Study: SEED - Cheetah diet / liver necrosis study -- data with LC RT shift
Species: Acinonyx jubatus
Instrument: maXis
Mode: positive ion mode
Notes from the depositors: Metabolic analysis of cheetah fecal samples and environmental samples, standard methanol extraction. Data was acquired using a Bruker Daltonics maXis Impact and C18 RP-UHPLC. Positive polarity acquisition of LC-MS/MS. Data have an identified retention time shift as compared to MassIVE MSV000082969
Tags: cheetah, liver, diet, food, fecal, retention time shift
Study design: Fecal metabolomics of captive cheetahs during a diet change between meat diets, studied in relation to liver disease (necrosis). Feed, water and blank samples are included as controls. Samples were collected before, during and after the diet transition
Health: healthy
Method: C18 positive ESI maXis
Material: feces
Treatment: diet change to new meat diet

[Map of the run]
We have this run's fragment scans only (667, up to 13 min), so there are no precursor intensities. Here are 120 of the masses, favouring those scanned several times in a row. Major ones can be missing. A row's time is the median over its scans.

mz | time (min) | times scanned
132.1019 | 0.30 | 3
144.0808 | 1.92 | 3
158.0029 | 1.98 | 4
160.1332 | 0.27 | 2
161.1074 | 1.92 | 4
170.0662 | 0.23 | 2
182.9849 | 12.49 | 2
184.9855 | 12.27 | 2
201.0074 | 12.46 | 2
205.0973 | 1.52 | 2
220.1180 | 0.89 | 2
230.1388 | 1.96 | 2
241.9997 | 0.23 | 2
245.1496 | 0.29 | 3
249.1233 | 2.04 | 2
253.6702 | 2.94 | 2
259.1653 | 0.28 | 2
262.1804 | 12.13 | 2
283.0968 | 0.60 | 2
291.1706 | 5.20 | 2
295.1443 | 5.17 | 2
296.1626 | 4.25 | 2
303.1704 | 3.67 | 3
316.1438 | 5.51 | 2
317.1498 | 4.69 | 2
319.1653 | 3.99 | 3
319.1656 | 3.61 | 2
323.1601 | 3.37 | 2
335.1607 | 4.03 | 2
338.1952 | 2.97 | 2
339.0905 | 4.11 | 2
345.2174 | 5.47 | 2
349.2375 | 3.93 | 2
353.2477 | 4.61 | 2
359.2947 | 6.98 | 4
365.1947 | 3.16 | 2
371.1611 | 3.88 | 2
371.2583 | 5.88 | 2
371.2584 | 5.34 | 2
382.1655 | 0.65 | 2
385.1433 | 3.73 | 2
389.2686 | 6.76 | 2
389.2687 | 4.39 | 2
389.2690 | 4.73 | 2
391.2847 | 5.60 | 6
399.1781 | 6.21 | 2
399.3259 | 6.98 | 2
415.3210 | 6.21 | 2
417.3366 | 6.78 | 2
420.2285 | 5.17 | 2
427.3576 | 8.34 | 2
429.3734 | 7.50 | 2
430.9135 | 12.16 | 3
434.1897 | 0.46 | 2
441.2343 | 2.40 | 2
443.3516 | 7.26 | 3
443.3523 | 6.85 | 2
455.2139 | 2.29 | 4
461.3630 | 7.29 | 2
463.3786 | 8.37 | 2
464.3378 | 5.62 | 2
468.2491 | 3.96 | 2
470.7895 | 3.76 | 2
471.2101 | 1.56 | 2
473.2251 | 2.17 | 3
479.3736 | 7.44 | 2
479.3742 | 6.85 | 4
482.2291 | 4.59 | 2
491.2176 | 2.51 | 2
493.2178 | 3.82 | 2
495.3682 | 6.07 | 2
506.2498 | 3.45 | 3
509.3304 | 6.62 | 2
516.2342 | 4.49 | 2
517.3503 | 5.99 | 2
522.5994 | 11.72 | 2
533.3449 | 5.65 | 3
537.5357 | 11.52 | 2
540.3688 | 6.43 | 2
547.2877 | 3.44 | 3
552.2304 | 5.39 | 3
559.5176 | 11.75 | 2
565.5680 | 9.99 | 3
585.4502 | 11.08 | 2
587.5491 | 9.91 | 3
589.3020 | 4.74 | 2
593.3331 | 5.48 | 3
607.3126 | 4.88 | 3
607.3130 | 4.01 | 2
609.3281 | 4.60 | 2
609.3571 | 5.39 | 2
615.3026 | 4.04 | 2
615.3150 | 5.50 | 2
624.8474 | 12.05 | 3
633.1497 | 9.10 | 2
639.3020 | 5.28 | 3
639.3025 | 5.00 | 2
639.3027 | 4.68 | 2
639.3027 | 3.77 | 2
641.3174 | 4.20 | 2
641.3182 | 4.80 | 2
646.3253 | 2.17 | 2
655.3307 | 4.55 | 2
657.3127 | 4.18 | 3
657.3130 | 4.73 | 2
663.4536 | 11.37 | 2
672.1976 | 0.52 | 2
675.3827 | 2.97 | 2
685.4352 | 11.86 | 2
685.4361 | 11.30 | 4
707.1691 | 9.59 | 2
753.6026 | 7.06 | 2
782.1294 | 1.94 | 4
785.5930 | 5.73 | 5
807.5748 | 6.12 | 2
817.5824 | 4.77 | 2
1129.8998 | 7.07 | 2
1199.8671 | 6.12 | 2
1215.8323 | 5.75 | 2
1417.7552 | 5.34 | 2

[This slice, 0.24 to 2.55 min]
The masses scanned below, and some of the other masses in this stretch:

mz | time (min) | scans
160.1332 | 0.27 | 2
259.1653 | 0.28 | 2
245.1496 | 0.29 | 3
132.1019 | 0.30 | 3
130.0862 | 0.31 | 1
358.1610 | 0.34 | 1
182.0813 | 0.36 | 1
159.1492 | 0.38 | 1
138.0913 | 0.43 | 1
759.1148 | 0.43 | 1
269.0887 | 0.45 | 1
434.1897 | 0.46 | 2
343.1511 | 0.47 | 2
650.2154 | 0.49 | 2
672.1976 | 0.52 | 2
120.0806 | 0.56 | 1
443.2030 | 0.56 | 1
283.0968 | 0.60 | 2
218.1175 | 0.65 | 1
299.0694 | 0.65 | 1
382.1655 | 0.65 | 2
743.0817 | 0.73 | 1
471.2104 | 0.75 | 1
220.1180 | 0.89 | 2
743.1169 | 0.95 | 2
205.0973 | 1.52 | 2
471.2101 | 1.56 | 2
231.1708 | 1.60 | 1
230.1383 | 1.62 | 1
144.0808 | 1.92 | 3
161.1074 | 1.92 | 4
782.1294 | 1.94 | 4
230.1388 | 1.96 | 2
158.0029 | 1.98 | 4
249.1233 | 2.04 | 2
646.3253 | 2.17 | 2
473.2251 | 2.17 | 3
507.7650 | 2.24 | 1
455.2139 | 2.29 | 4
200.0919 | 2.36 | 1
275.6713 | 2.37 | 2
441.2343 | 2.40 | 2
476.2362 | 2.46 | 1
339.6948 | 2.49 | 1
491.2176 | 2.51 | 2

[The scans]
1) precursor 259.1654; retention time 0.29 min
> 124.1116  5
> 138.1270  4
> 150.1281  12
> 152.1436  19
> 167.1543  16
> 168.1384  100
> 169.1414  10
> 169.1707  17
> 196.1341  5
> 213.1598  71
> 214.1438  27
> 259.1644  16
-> C12H23N2O4+; most likely C12H22N2O4 as [M+H]+. No structure assigned. Class: Carboxylic acids and derivatives.
Assigned peaks: m/z 124.1116 C8H14N+ | m/z 138.1270 C9H16N+ | m/z 150.1281 C10H16N+ | m/z 152.1436 C10H18N+ | m/z 167.1543 C10H19N2+ loss of C2H4O4 | m/z 168.1384 C10H18NO+ loss of C2H5NO3 | m/z 169.1707 C10H21N2+ loss of C2H2O4 | m/z 196.1341 C11H18NO2+ loss of CH5NO2 | m/z 213.1598 C11H21N2O2+ loss of CH2O2 | m/z 214.1438 C11H20NO3+ loss of CH3NO | m/z 259.1644 C12H23N2O4+ precursor

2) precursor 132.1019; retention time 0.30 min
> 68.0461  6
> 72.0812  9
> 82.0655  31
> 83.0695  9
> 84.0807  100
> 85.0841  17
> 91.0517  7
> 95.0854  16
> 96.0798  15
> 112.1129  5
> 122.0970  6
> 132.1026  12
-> C6H14NO2+; most likely C6H13NO2 as [M+H]+. No structure assigned.
Assigned peaks: m/z 72.0812 C4H10N+ loss of C2H4O2 | m/z 82.0655 C5H8N+ | m/z 84.0807 C5H10N+ loss of CH4O2 | m/z 132.1026 C6H14NO2+ precursor

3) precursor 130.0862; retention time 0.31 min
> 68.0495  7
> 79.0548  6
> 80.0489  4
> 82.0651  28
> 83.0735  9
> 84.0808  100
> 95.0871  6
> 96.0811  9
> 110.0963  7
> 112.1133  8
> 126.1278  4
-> C6H12NO2+; most likely C6H11NO2 as [M+H]+. No structure assigned. Class: Carboxylic acids and derivatives.
Assigned peaks: m/z 68.0495 C4H6N+ loss of C2H6O2 | m/z 80.0489 C5H6N+ | m/z 82.0651 C5H8N+ loss of CH4O2 | m/z 84.0808 C5H10N+ loss of CH2O2

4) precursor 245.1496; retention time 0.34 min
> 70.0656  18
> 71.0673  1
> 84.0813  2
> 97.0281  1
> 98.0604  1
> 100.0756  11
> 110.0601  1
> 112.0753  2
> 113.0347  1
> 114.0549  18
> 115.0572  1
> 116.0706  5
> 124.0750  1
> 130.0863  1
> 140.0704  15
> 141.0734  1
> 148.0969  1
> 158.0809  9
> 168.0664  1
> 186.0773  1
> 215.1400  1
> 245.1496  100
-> C11H21N2O4+; most likely C11H21N2O4 as [M]+. No structure assigned. Class: Carboxylic acids and derivatives.
Assigned peaks: m/z 70.0656 C4H8N+ | m/z 84.0813 C5H10N+ | m/z 97.0281 C5H5O2+ | m/z 98.0604 C5H8NO+ | m/z 100.0756 C5H10NO+ | m/z 110.0601 C6H8NO+ | m/z 112.0753 C6H10NO+ | m/z 113.0347 C4H5N2O2+ | m/z 114.0549 C5H8NO2+ | m/z 116.0706 C5H10NO2+ | m/z 124.0750 C7H10NO+ | m/z 130.0863 C6H12NO2+ | m/z 140.0704 C7H10NO2+ | m/z 148.0969 C6H14NO3+ loss of C5H7NO | m/z 158.0809 C7H12NO3+ loss of C4H9NO | m/z 168.0664 C8H10NO3+ | m/z 215.1400 C10H19N2O3+ loss of CH2O | m/z 245.1496 C11H21N2O4+ precursor
Ranked candidates for C11H21N2O4 [M]+: C[N+](C)(C)C(CO)C(=O)N1CCCC1C(=O)O (in silico): 0.18 | not listed: 0.82

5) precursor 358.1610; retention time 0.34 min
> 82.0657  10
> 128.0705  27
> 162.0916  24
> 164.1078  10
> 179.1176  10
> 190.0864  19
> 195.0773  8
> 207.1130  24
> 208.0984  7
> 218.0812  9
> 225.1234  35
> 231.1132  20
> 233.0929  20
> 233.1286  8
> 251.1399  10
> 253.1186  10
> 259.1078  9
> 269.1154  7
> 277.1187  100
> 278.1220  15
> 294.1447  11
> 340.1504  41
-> C15H24N3O7+; most likely C15H23N3O7 as [M+H]+. No structure assigned. Class: Carboxylic acids and derivatives.
Assigned peaks: m/z 82.0657 C5H8N+ | m/z 128.0705 C6H10NO2+ | m/z 162.0916 C10H12NO+ | m/z 164.1078 C10H14NO+ | m/z 179.1176 C10H15N2O+ | m/z 190.0864 C11H12NO2+ | m/z 195.0773 C9H11N2O3+ | m/z 207.1130 C11H15N2O2+ | m/z 218.0812 C12H12NO3+ | m/z 225.1234 C11H17N2O3+ | m/z 231.1132 C13H15N2O2+ | m/z 233.0929 C12H13N2O3+ | m/z 233.1286 C13H17N2O2+ | m/z 251.1399 C13H19N2O3+ | m/z 253.1186 C12H17N2O4+ | m/z 259.1078 C14H15N2O3+ | m/z 277.1187 C14H17N2O4+ | m/z 294.1447 C14H20N3O4+ loss of CH2O2 + H2O | m/z 340.1504 C15H22N3O6+ loss of H2O

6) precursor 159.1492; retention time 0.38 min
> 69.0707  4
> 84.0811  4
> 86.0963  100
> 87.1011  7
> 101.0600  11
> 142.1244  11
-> Tentative composition C8H19N2O+. The call may need more than this one scan.
Assigned peaks: m/z 69.0707 C5H9+ loss of C3H10N2O | m/z 84.0811 C5H10N+ loss of C3H9NO | m/z 86.0963 C5H12N+ loss of C3H7NO

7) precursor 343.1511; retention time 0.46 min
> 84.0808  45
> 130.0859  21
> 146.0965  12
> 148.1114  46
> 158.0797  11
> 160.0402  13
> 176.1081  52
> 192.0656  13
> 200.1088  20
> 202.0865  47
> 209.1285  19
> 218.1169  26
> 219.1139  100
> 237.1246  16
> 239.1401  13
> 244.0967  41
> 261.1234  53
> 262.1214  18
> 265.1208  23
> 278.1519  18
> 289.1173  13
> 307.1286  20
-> C15H23N2O7+; most likely C15H22N2O7 as [M+H]+. No structure assigned. Class: Carboxylic acids and derivatives.
Assigned peaks: m/z 84.0808 C5H10N+ | m/z 130.0859 C6H12NO2+ | m/z 146.0965 C10H12N+ | m/z 148.1114 C10H14N+ | m/z 160.0402 C9H6NO2+ | m/z 192.0656 C10H10NO3+ | m/z 202.0865 C12H12NO2+ | m/z 209.1285 C11H17N2O2+ | m/z 218.1169 C13H16NO2+ | m/z 219.1139 C12H15N2O2+ | m/z 239.1401 C12H19N2O3+ | m/z 244.0967 C14H14NO3+ | m/z 261.1234 C14H17N2O3+ | m/z 307.1286 C15H19N2O5+ loss of 2 H2O
Ranked candidates for C15H22N2O7 [M+H]+: NC(CCCCn1c(C(=O)O)ccc1C1OCC(O)C1O)C(=O)O (in silico): 0.13 | not listed: 0.87

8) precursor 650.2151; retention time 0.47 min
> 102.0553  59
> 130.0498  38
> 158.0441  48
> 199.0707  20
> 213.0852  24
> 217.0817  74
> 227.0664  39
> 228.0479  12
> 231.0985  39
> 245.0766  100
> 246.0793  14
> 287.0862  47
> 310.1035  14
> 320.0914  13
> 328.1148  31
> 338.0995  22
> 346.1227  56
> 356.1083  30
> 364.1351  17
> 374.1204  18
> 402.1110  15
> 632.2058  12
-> C24H36N5O16+; most likely C24H35N5O16 as [M+H]+. No structure assigned.
Assigned peaks: m/z 102.0553 C4H8NO2+ | m/z 130.0498 C5H8NO3+ | m/z 158.0441 C6H8NO4+ | m/z 199.0707 C8H11N2O4+ | m/z 217.0817 C8H13N2O5+ | m/z 227.0664 C9H11N2O5+ | m/z 231.0985 C9H15N2O5+ | m/z 245.0766 C9H13N2O6+ | m/z 310.1035 C13H16N3O6+ | m/z 320.0914 C19H14NO4+ | m/z 328.1148 C13H18N3O7+ | m/z 338.0995 C16H18O8+• | m/z 356.1083 C14H18N3O8+ | m/z 364.1351 C13H22N3O9+ | m/z 374.1204 C14H20N3O9+ | m/z 402.1110 C10H20N5O12+ | m/z 632.2058 C24H34N5O15+ loss of H2O
Ranked candidates for C24H35N5O16 [M+H]+: CC(=O)NC(CC(=O)O)C(=O)NC(CCC(=O)O)C(=O)NC(CC(=O)O)C(=O)NC(CCC(=O)O)C(=O)NC(C(=O)O)C(C)O (in silico): 0.19 | not listed: 0.81

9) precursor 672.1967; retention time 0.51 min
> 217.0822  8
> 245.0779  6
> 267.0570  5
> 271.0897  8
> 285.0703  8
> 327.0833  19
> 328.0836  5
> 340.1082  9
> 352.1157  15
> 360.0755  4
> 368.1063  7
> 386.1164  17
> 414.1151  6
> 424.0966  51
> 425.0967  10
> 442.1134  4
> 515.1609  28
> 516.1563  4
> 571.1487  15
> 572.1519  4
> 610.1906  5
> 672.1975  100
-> Elutes with scan 8, and together they fit one molecule, C24H35N5O16, as [M+H]+ there and [M+Na]+ here. That would make the ion C24H35N5NaO16+.
Assigned peaks: m/z 217.0822 C8H13N2O5+ | m/z 267.0570 C6H11N4O8+ | m/z 271.0897 C9H16N2NaO6+ | m/z 328.0836 C18H10N5O2+ | m/z 352.1157 C18H19NNaO5+ | m/z 368.1063 C13H19N3NaO8+ | m/z 424.0966 C15H19N3NaO10+ | m/z 425.0967 C18H19NO11+• | m/z 442.1134 C22H20NO9+ | m/z 571.1487 C20H28N4NaO14+ | m/z 672.1975 C24H35N5NaO16+ precursor
Ranked candidates for C24H35N5O16 [M+Na]+: CC(=O)NC(CC(=O)O)C(=O)NC(CCC(=O)O)C(=O)NC(CC(=O)O)C(=O)NC(CCC(=O)O)C(=O)NC(C(=O)O)C(C)O (in silico): 0.22 | not listed: 0.78

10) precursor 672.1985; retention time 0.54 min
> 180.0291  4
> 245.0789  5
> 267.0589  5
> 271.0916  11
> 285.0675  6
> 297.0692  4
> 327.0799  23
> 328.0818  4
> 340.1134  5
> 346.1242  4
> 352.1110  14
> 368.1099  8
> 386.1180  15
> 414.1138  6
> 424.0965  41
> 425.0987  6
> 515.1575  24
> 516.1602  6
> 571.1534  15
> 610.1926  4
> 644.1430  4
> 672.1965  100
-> Appears at about the same time as scan 8, and the two masses fit one molecule, C24H35N5O16, as [M+H]+ there and [M+Na]+ here. So this ion is probably C24H35N5NaO16+.
Assigned peaks: m/z 267.0589 C9H12N2NaO6+ | m/z 327.0799 C11H16N2NaO8+ | m/z 340.1134 C14H18N3O7+ | m/z 346.1242 C13H20N3O8+ | m/z 386.1180 C13H21N3NaO9+ | m/z 414.1138 C16H20N3O10+ | m/z 424.0965 C15H19N3NaO10+ | m/z 571.1534 C22H27N4O14+ | m/z 672.1965 C24H35N5NaO16+ precursor
Ranked candidates for C24H35N5O16 [M+Na]+: CC(=O)NC(CC(=O)O)C(=O)NC(CCC(=O)O)C(=O)NC(CC(=O)O)C(=O)NC(CCC(=O)O)C(=O)NC(C(=O)O)C(C)O (in silico): 0.22 | not listed: 0.78

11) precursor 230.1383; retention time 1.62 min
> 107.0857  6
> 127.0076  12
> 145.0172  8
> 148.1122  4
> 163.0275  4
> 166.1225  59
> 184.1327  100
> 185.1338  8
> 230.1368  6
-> C11H20NO4+; most likely C11H19NO4 as [M+H]+. No structure assigned. Class: Carboxylic acids and derivatives.
Assigned peaks: m/z 107.0857 C8H11+ | m/z 148.1122 C10H14N+ | m/z 166.1225 C10H16NO+ loss of CH2O2 + H2O | m/z 184.1327 C10H18NO2+ loss of CH2O2 | m/z 230.1368 C11H20NO4+ precursor

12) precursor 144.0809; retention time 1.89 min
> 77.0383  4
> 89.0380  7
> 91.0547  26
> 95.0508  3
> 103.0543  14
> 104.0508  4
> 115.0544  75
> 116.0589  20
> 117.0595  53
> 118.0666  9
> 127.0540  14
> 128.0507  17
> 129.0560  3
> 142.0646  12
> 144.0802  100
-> Composition C10H10N+; not identified further. Class: Indoles and derivatives.
Assigned peaks: m/z 77.0383 C6H5+ loss of C4H5N | m/z 89.0380 C7H5+ loss of C3H5N | m/z 91.0547 C7H7+ loss of C3H3N | m/z 103.0543 C8H7+ loss of C2H3N | m/z 115.0544 C9H7+ loss of CH3N | m/z 127.0540 C10H7+ loss of NH3 | m/z 144.0802 C10H10N+ precursor

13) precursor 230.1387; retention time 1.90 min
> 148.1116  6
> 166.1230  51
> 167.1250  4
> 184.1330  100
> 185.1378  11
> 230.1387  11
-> C11H20NO4+; most likely C11H19NO4 as [M+H]+. No structure assigned. Class: Carboxylic acids and derivatives.
Assigned peaks: m/z 148.1116 C10H14N+ | m/z 166.1230 C10H16NO+ loss of CH2O2 + H2O | m/z 184.1330 C10H18NO2+ loss of CH2O2 | m/z 230.1387 C11H20NO4+ precursor

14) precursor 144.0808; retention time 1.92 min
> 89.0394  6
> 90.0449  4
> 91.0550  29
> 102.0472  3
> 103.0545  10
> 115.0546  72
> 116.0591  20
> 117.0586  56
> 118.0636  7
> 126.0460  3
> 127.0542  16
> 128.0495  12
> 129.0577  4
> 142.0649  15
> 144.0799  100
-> Composition C10H10N+; not identified further. Class: Indoles and derivatives.
Assigned peaks: m/z 89.0394 C7H5+ loss of C3H5N | m/z 91.0550 C7H7+ loss of C3H3N | m/z 103.0545 C8H7+ loss of C2H3N | m/z 115.0546 C9H7+ loss of CH3N | m/z 127.0542 C10H7+ loss of NH3 | m/z 128.0495 C9H6N+ loss of CH4 | m/z 144.0799 C10H10N+ precursor

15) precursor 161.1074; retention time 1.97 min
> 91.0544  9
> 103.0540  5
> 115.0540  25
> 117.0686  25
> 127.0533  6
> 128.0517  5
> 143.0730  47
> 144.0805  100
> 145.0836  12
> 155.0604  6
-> [M+H]+ of C10H12N2, probably Tryptamine, NCCc1c[nH]c2ccccc12. Class: Indoles and derivatives.
Assigned peaks: m/z 91.0544 C7H7+ loss of C3H6N2 | m/z 103.0540 C8H7+ loss of C2H6N2 | m/z 115.0540 C9H7+ loss of CH6N2 | m/z 143.0730 C10H9N+• | m/z 144.0805 C10H10N+ loss of NH3
Ranked candidates for C10H12N2 [M+H]+: Tryptamine, NCCc1c[nH]c2ccccc12: 0.83 | not listed: 0.17

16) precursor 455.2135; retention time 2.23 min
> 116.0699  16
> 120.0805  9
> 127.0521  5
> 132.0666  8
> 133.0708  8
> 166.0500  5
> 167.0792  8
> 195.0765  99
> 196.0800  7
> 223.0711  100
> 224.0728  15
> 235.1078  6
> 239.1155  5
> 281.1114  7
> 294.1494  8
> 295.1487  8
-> Tentative composition C20H31N4O8+. Another ion of the same compound would help confirm this.
Assigned peaks: m/z 116.0699 C5H10NO2+ | m/z 120.0805 C8H10N+ | m/z 166.0500 C8H8NO3+ | m/z 195.0765 C9H11N2O3+ | m/z 223.0711 C10H11N2O4+ | m/z 235.1078 C12H15N2O3+ | m/z 294.1494 C19H20NO2+

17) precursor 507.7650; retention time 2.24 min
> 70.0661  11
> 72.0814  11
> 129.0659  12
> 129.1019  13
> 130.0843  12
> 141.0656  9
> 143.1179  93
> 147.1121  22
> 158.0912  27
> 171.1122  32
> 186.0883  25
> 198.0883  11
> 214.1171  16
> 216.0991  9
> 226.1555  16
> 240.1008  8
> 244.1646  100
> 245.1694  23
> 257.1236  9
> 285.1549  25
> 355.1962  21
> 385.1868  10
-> Fragments with one fitting formula: 143.1179 C7H15N2O+, 141.0656 C6H9N2O2+, 129.1019 C6H13N2O+, 129.0659 C5H9N2O2+. Formula: undetermined. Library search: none.

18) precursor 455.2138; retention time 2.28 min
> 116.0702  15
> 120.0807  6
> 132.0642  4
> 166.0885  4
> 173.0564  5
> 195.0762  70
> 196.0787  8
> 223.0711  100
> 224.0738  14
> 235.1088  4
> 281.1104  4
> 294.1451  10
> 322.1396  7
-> Tentative composition C20H31N4O8+. Another ion of the same compound would help confirm this.
Assigned peaks: m/z 116.0702 C5H10NO2+ | m/z 120.0807 C8H10N+ | m/z 173.0564 C6H9N2O4+ | m/z 195.0762 C9H11N2O3+ | m/z 223.0711 C10H11N2O4+ | m/z 235.1088 C12H15N2O3+ | m/z 294.1451 C14H20N3O4+ | m/z 322.1396 C15H20N3O5+

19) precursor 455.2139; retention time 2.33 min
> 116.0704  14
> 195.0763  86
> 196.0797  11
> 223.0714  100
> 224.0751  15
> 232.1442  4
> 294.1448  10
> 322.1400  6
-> Tentative composition C20H31N4O8+. Another ion of the same compound would help confirm this.
Assigned peaks: m/z 116.0704 C5H10NO2+ | m/z 195.0763 C9H11N2O3+ | m/z 223.0714 C10H11N2O4+ | m/z 232.1442 C13H18N3O+ | m/z 294.1448 C14H20N3O4+ | m/z 322.1400 C15H20N3O5+

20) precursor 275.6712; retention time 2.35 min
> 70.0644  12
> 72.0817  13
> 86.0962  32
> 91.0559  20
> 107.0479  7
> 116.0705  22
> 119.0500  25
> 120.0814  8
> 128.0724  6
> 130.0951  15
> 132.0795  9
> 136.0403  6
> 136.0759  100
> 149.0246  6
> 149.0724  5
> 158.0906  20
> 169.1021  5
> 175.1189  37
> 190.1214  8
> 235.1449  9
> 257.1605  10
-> Formula: undetermined. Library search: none.

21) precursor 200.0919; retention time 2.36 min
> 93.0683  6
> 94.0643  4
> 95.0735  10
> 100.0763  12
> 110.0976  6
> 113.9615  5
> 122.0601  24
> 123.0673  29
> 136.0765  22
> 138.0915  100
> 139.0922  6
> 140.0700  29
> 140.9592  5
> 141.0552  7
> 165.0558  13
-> Composition C9H14NO4+; not identified further.
Assigned peaks: m/z 94.0643 C6H8N+ | m/z 100.0763 C5H10NO+ | m/z 122.0601 C7H8NO+ loss of C2H6O3 | m/z 123.0673 C7H9NO+• | m/z 136.0765 C8H10NO+ loss of CH2O2 + H2O | m/z 138.0915 C8H12NO+ loss of CH2O3 | m/z 140.0700 C7H10NO2+ loss of C2H4O2 | m/z 141.0552 C7H9O3+ loss of C2H5NO

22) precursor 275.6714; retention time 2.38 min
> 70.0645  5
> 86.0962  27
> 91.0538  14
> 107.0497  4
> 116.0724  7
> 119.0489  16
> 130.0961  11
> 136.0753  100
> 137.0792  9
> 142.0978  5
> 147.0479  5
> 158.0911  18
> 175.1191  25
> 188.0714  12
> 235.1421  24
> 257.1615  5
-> Formula: undetermined. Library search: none.

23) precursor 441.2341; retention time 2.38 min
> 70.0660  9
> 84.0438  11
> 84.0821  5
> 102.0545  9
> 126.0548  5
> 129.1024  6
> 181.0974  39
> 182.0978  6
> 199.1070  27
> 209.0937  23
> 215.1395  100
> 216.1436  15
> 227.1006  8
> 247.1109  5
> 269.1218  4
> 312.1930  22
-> C20H33N4O7+; most likely C20H32N4O7 as [M+H]+. No structure assigned. Class: Polypeptides.
Assigned peaks: m/z 70.0660 C4H8N+ | m/z 84.0438 C4H6NO+ | m/z 102.0545 C4H8NO2+ | m/z 126.0548 C6H8NO2+ | m/z 129.1024 C6H13N2O+ | m/z 181.0974 C9H13N2O2+ | m/z 199.1070 C9H15N2O3+ | m/z 215.1395 C10H19N2O3+ | m/z 247.1109 C18H15O+ | m/z 312.1930 C17H28O5+•
Ranked candidates for C20H32N4O7 [M+H]+: CC(C)C(NC(=O)C1CCCN1C(=O)C1CCCN1C(=O)C(N)CCC(=O)O)C(=O)O (in silico): 0.19 | not listed: 0.81

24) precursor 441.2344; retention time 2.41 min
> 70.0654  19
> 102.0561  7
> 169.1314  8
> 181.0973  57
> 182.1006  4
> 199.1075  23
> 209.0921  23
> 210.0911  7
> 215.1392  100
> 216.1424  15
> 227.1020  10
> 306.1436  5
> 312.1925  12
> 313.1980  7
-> C20H33N4O7+; most likely C20H32N4O7 as [M+H]+. No structure assigned. Class: Polypeptides.
Assigned peaks: m/z 70.0654 C4H8N+ | m/z 181.0973 C9H13N2O2+ | m/z 199.1075 C9H15N2O3+ | m/z 209.0921 C10H13N2O3+ | m/z 210.0911 C14H12NO+ | m/z 215.1392 C10H19N2O3+ | m/z 227.1020 C10H15N2O4+ | m/z 312.1925 C15H26N3O4+ | m/z 313.1980 C12H29N2O7+
Ranked candidates for C20H32N4O7 [M+H]+: CC(C)C(NC(=O)C1CCCN1C(=O)C1CCCN1C(=O)C(N)CCC(=O)O)C(=O)O (in silico): 0.19 | not listed: 0.81

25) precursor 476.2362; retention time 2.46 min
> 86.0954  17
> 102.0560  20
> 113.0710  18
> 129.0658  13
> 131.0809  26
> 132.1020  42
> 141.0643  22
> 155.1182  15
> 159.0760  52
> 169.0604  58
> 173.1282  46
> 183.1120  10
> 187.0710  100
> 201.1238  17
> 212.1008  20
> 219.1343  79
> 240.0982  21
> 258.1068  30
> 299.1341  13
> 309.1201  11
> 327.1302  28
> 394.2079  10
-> C19H34N5O9+; most likely C19H33N5O9 as [M+H]+. No structure assigned. Class: Carboxylic acids and derivatives.
Assigned peaks: m/z 113.0710 C5H9N2O+ | m/z 129.0658 C5H9N2O2+ | m/z 131.0809 C5H11N2O2+ | m/z 132.1020 C6H14NO2+ | m/z 155.1182 C8H15N2O+ | m/z 159.0760 C6H11N2O3+ | m/z 169.0604 C7H9N2O3+ | m/z 173.1282 C8H17N2O2+ | m/z 183.1120 C9H15N2O2+ | m/z 187.0710 C7H11N2O4+ | m/z 201.1238 C9H17N2O3+ | m/z 219.1343 C9H19N2O4+ | m/z 240.0982 C10H14N3O4+ | m/z 309.1201 C15H19NO6+• | m/z 327.1302 C13H19N4O6+

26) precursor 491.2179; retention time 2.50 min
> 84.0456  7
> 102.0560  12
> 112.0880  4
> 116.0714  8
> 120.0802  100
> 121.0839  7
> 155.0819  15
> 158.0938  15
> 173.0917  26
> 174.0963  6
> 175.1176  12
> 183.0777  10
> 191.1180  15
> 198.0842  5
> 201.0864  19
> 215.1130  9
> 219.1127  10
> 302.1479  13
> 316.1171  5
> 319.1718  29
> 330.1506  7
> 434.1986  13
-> Fragments with one fitting formula: 173.0917 C7H13N2O3+, 155.0819 C7H11N2O2+. Formula: undetermined. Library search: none.

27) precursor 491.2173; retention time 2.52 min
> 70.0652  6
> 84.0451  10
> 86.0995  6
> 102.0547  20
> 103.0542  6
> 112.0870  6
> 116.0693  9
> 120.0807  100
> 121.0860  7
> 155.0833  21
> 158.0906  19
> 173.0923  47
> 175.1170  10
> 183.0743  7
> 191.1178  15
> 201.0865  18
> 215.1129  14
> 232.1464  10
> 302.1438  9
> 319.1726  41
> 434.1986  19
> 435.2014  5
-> Tentative composition C20H35N4O8S+. The call may need more than this one scan.
Assigned peaks: m/z 70.0652 C4H8N+ | m/z 84.0451 C4H6NO+ | m/z 102.0547 C4H8NO2+ | m/z 103.0542 C8H7+ | m/z 112.0870 C5H10N3+ | m/z 120.0807 C8H10N+ | m/z 173.0923 C7H13N2O3+ | m/z 191.1178 C11H15N2O+ | m/z 201.0865 C8H13N2O4+

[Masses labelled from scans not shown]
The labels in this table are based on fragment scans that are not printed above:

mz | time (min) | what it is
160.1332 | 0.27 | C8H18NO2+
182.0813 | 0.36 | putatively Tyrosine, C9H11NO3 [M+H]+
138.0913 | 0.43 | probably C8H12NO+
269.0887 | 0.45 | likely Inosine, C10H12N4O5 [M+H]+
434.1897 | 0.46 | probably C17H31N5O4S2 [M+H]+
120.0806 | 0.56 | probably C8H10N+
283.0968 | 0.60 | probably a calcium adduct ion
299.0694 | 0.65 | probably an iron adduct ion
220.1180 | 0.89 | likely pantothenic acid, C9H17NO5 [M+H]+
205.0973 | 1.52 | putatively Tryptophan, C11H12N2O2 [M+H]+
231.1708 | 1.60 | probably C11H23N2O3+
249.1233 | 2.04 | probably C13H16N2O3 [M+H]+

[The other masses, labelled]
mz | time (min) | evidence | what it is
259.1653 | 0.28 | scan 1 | probably C12H22N2O4 [M+H]+
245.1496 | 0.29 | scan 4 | probably C11H21N2O4 [M]+
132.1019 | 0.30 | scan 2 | probably C6H13NO2 [M+H]+
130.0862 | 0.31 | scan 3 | probably C6H11NO2 [M+H]+
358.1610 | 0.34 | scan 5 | probably C15H23N3O7 [M+H]+
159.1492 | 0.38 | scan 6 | tentatively C8H19N2O+
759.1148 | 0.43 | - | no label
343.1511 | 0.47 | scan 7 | probably C15H22N2O7 [M+H]+
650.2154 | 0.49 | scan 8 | probably C24H35N5O16 [M+H]+
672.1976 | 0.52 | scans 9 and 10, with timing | probably [M+Na]+ of the molecule that gives 650.2154 (C24H35N5O16)
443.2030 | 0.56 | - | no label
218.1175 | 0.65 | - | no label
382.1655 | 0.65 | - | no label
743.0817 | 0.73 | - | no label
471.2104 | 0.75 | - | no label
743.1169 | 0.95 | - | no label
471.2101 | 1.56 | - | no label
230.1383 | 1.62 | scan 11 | probably C11H19NO4 [M+H]+
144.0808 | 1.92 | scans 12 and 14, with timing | probably [M+H-NH3]+ of the molecule that gives 161.1074 (likely Tryptamine)
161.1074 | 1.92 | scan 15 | likely Tryptamine, C10H12N2 [M+H]+
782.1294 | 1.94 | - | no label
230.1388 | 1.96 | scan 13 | probably C11H19NO4 [M+H]+
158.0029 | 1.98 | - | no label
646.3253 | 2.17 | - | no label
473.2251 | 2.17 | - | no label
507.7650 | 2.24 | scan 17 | no label
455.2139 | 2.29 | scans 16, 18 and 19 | tentatively C20H31N4O8+
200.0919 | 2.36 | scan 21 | C9H14NO4+
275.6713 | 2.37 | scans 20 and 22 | no label
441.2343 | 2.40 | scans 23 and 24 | probably C20H32N4O7 [M+H]+
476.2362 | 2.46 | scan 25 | probably C19H33N5O9 [M+H]+
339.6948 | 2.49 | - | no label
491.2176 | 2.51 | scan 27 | tentatively C20H35N4O8S+

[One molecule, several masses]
- At 0.49 min, 2 masses probably come from one molecule, C24H35N5O16: 650.2154 [M+H]+ and 672.1976 [M+Na]+.
- At 1.92 min, 2 masses probably come from one molecule, likely Tryptamine (C10H12N2): 161.1074 [M+H]+ and 144.0808 [M+H-NH3]+.